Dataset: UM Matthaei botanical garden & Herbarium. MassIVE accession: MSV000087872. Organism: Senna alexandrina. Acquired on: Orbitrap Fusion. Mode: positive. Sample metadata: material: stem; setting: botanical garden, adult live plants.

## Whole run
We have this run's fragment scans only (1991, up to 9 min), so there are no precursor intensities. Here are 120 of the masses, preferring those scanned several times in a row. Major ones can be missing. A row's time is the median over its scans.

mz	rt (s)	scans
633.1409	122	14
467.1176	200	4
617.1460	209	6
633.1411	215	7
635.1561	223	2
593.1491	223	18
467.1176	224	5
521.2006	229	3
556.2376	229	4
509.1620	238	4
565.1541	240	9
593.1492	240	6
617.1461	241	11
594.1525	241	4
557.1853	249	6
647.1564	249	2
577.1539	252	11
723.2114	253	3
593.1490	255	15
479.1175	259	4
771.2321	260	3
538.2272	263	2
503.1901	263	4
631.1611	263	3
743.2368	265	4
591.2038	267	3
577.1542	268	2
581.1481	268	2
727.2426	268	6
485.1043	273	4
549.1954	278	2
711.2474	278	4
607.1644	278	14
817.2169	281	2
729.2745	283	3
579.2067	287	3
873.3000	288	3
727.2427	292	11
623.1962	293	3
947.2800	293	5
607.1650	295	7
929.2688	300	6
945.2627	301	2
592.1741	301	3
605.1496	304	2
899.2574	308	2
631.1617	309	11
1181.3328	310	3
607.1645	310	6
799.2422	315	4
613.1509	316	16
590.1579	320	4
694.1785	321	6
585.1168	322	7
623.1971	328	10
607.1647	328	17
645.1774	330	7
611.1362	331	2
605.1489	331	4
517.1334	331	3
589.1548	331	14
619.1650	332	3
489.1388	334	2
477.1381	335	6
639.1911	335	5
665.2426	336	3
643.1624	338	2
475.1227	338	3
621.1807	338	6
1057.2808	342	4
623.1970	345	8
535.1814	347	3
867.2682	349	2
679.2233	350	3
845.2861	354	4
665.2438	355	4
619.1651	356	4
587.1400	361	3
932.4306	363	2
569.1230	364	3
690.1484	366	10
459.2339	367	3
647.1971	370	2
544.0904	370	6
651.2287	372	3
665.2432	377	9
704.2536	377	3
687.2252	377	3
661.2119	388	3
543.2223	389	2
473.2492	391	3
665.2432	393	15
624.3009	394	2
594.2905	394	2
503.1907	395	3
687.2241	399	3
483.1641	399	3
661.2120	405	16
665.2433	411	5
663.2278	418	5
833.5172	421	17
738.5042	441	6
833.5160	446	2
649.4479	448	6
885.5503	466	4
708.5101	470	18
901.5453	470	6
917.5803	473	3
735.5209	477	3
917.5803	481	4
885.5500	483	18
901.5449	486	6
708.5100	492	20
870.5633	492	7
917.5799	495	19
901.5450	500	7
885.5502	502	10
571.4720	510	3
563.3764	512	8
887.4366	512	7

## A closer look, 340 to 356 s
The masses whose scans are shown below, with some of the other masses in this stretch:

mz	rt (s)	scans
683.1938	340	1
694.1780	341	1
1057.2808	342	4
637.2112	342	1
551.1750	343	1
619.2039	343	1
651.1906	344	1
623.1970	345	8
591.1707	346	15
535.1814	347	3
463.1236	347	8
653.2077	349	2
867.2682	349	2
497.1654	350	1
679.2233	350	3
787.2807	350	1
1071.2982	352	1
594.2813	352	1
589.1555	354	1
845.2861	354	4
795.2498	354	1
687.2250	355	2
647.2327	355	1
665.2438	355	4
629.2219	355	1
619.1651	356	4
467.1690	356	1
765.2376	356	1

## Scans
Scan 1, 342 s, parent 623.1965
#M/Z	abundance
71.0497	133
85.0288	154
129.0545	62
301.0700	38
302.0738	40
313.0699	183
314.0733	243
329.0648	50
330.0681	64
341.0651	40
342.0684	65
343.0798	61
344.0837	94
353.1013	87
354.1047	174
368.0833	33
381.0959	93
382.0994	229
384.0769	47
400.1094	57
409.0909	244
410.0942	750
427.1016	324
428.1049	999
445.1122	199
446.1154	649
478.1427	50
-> Ion C29H35O15+, likely [M+H]+ of C29H34O15; structure open. Much of the strong signal is not assigned to this ion.

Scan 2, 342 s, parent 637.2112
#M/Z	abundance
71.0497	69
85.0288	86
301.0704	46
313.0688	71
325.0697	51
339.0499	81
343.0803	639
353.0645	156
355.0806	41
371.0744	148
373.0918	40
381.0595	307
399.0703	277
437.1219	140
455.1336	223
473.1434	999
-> Ion C30H37O15+, likely [M+H]+ of C30H36O15; structure open. Estimated probability 0.95.
Annotated peaks: 71.0497 C4H7O+; 85.0288 C4H5O2+; 301.0704 C16H13O6+; 339.0499 C18H11O7+; 355.0806 C19H15O7+; 373.0918 C19H17O8+; 399.0703 C20H15O9+; 455.1336 C24H23O9+ (loss of C6H14O6); 473.1434 C24H25O10+ (loss of C6H12O5)

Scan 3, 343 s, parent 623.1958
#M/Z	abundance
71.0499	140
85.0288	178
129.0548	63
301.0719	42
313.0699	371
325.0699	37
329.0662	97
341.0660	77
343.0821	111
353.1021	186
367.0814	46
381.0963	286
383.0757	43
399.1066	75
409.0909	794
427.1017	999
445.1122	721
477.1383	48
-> Ion C29H35O15+, likely [M+H]+ of C29H34O15; structure open. Estimated probability 0.95. Class: Flavonoids.
Annotated peaks: 71.0499 C4H7O+; 85.0288 C4H5O2+; 129.0548 C6H9O3+; 301.0719 C16H13O6+; 329.0662 C17H13O7+; 341.0660 C18H13O7+; 343.0821 C18H15O7+; 353.1021 C20H17O6+; 367.0814 C20H15O7+; 381.0963 C21H17O7+; 383.0757 C20H15O8+; 427.1017 C22H19O9+ (loss of C7H16O6); 445.1122 C22H21O10+ (loss of C7H14O5); 477.1383 C23H25O11+ (loss of C6H10O4)

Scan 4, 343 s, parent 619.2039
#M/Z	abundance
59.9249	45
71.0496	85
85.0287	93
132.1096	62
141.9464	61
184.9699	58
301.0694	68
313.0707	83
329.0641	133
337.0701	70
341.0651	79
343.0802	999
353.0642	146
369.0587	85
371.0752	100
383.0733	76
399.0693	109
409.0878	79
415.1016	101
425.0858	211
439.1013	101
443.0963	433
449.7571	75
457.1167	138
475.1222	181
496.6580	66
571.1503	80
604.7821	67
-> By mass alone: 85.0287 C4H5O2+, 71.0496 C4H7O+. Formula: undetermined. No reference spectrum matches.

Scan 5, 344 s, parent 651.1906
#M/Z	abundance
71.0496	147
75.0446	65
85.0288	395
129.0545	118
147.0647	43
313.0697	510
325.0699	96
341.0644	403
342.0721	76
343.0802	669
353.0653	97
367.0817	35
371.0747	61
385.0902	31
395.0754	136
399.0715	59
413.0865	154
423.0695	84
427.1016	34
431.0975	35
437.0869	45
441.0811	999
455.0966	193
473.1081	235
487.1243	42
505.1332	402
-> Ion C30H35O16+, likely [M+H]+ of C30H34O16; structure open. Estimated probability 0.95.
Annotated peaks: 71.0496 C4H7O+; 75.0446 C3H7O2+; 85.0288 C4H5O2+; 129.0545 C6H9O3+; 147.0647 C6H11O4+; 353.0653 C19H13O7+; 395.0754 C21H15O8+; 399.0715 C20H15O9+; 413.0865 C21H17O9+; 441.0811 C22H17O10+; 455.0966 C23H19O10+ (loss of C7H16O6); 473.1081 C23H21O11+ (loss of C7H14O5); 487.1243 C24H23O11+ (loss of C6H12O5); 505.1332 C24H25O12+ (loss of C6H10O4)

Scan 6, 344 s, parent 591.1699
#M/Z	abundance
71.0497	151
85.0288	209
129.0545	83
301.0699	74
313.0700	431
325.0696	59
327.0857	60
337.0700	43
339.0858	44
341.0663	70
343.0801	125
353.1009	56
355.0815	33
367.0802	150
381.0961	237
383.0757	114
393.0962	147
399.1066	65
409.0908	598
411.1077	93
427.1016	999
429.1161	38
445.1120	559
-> Ion C28H31O14+, likely [M+H]+ of C28H30O14; structure open. Estimated probability 0.93. Class: Flavonoids.
Structure candidates for C28H30O14 [M+H]+, most likely first: 0.12 COc1cc(-c2cc(=O)c3c(O)c(C4OC(C)C(O)C(=O)C4OC4OC(C)C(O)C(O)C4O)c(O)cc3o2)ccc1O (in silico); 0.88 something else
Annotated peaks: 71.0497 C4H7O+; 85.0288 C4H5O2+; 129.0545 C6H9O3+; 313.0700 C17H13O6+; 327.0857 C18H15O6+; 337.0700 C19H13O6+; 339.0858 C19H15O6+; 341.0663 C18H13O7+; 383.0757 C20H15O8+; 393.0962 C22H17O7+ (loss of C6H14O7); 411.1077 C22H19O8+ (loss of C6H12O6); 427.1016 C22H19O9+ (loss of C6H12O5)

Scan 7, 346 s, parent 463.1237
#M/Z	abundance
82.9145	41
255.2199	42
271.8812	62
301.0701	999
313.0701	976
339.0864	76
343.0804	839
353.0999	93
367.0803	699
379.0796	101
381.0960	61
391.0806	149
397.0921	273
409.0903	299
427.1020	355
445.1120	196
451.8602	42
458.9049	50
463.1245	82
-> Ion formula C22H23O11+; adduct and structure open. Estimated probability 1.00. Class: Flavonoids.
Annotated peaks: 301.0701 C16H13O6+ (loss of C6H10O5); 313.0701 C17H13O6+ (loss of C5H10O5); 339.0864 C19H15O6+ (loss of C3H8O5); 391.0806 C22H15O7+; 397.0921 C21H17O8+; 427.1020 C22H19O9+ (loss of 2 H2O); 463.1245 C22H23O11+ precursor

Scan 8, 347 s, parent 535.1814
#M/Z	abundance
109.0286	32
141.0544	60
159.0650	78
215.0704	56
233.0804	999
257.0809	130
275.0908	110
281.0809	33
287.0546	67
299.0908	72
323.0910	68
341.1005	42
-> By mass alone: 159.0650 C7H11O4+, 141.0544 C7H9O3+. Tentative formulas, best first: C27H27N4O8+ 0.16. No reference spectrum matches.

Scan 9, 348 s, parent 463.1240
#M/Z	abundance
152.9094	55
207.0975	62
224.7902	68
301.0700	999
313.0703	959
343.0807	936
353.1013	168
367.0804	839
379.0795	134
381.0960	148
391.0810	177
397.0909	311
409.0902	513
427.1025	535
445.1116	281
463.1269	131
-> Ion formula C22H23O11+; adduct and structure open. Estimated probability 1.00. Class: Flavonoids.
Annotated peaks: 301.0700 C16H13O6+ (loss of C6H10O5); 313.0703 C17H13O6+ (loss of C5H10O5); 343.0807 C18H15O7+ (loss of C4H8O4); 391.0810 C22H15O7+; 427.1025 C22H19O9+ (loss of 2 H2O); 463.1269 C22H23O11+ precursor

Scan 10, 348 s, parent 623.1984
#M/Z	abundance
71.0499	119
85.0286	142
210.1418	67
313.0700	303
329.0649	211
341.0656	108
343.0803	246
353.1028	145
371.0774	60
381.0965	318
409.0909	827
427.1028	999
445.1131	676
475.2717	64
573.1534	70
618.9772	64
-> Ion C29H35O15+, likely [M+H]+ of C29H34O15; structure open. Estimated probability 0.93. Class: Flavonoids.
Annotated peaks: 71.0499 C4H7O+; 85.0286 C4H5O2+; 313.0700 C17H13O6+; 329.0649 C17H13O7+; 341.0656 C18H13O7+; 353.1028 C20H17O6+; 371.0774 C19H15O8+; 381.0965 C21H17O7+; 427.1028 C22H19O9+ (loss of C7H16O6); 445.1131 C22H21O10+ (loss of C7H14O5)

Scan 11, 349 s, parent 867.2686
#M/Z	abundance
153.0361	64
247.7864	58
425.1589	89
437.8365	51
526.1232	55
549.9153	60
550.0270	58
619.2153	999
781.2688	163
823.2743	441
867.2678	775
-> Best ion formula, uncertain: C38H52KO20+. Another ion of the same compound would help confirm this. Estimated probability 0.52.
Annotated peaks: 619.2153 C29H40KO12+; 781.2688 C35H50KO17+ (loss of C3H2O3); 867.2678 C38H52KO20+ precursor

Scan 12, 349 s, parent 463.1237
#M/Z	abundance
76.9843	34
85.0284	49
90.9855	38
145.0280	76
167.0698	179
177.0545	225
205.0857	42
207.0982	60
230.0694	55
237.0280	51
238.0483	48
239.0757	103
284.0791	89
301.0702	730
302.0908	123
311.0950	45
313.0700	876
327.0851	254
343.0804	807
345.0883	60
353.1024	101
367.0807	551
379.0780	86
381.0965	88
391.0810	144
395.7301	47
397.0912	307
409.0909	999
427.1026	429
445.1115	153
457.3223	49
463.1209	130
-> Ion formula C22H23O11+; adduct and structure open.

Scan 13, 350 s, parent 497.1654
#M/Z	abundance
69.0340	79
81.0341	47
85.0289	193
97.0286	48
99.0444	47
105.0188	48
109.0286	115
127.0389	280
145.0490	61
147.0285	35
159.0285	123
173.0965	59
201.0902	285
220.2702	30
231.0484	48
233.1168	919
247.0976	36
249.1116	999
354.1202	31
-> Best ion formula, uncertain: C23H29O12+. Estimated probability 0.58.
Annotated peaks: 69.0340 C4H5O+; 81.0341 C5H5O+; 85.0289 C4H5O2+; 97.0286 C5H5O2+; 99.0444 C5H7O2+; 105.0188 C3H5O4+; 109.0286 C6H5O2+; 127.0389 C6H7O3+; 145.0490 C6H9O4+; 159.0285 C6H7O5+; 173.0965 C12H13O+; 233.1168 C14H17O3+; 249.1116 C14H17O4+

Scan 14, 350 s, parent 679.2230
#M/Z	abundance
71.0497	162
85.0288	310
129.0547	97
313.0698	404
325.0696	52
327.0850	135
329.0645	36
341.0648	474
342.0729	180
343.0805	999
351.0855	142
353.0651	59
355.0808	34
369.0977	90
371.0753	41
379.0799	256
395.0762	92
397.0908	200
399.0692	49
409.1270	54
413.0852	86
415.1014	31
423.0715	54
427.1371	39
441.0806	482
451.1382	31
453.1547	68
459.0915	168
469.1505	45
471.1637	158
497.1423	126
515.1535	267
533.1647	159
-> Ion C32H39O16+, likely [M+H]+ of C32H38O16; structure open.

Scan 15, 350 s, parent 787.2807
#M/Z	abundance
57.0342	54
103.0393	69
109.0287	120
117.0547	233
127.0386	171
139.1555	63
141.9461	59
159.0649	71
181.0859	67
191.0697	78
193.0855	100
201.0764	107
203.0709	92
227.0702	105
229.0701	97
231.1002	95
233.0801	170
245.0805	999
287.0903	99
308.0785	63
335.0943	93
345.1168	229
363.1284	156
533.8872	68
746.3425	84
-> By mass alone: 117.0547 C5H9O3+, 109.0287 C6H5O2+, 103.0393 C4H7O3+. Formula: undetermined. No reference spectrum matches.

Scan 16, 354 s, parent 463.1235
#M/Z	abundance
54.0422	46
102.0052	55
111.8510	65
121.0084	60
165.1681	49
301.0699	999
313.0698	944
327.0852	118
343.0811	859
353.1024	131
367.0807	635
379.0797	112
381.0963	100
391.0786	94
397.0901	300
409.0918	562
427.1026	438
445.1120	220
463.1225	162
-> Ion formula C22H23O11+; adduct and structure open. Estimated probability 1.00. Class: Flavonoids.
Annotated peaks: 343.0811 C18H15O7+ (loss of C4H8O4); 353.1024 C20H17O6+ (loss of C2H6O5); 367.0807 C20H15O7+; 381.0963 C21H17O7+; 409.0918 C22H17O8+ (loss of 3 H2O); 427.1026 C22H19O9+ (loss of 2 H2O); 463.1225 C22H23O11+ precursor

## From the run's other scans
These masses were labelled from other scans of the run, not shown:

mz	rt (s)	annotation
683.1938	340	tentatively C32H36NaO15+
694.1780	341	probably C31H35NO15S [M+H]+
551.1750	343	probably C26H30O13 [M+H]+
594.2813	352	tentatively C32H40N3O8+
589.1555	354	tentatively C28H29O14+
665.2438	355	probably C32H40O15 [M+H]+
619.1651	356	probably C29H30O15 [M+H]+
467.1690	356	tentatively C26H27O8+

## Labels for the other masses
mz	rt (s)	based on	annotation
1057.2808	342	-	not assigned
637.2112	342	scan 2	probably C30H36O15 [M+H]+
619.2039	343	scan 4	not assigned
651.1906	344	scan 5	probably C30H34O16 [M+H]+
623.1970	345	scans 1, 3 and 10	probably C29H34O15 [M+H]+ (the spectrum may be mixed)
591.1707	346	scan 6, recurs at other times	probably C28H30O14 [M+H]+ (perhaps background, or a peak's tail)
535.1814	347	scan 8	not assigned
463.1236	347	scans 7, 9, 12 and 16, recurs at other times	C22H23O11+ (perhaps background, or a peak's tail)
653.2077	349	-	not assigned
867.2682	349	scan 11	tentatively C38H52KO20+
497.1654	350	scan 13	tentatively C23H29O12+
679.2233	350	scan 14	probably C32H38O16 [M+H]+
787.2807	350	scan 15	not assigned
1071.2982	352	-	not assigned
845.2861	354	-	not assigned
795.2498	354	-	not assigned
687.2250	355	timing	probably [M+Na]+ of the molecule that gives 665.2438 (C32H40O15)
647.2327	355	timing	probably [M+H-H2O]+ of the molecule that gives 665.2438 (C32H40O15)
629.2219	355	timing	probably [M+H-2H2O]+ of the molecule that gives 665.2438 (C32H40O15)
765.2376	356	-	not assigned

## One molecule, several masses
- At 355 s, 4 masses probably come from one molecule, C32H40O15: 665.2438 [M+H]+, 687.2250 [M+Na]+, 647.2327 [M+H-H2O]+ and 629.2219 [M+H-2H2O]+.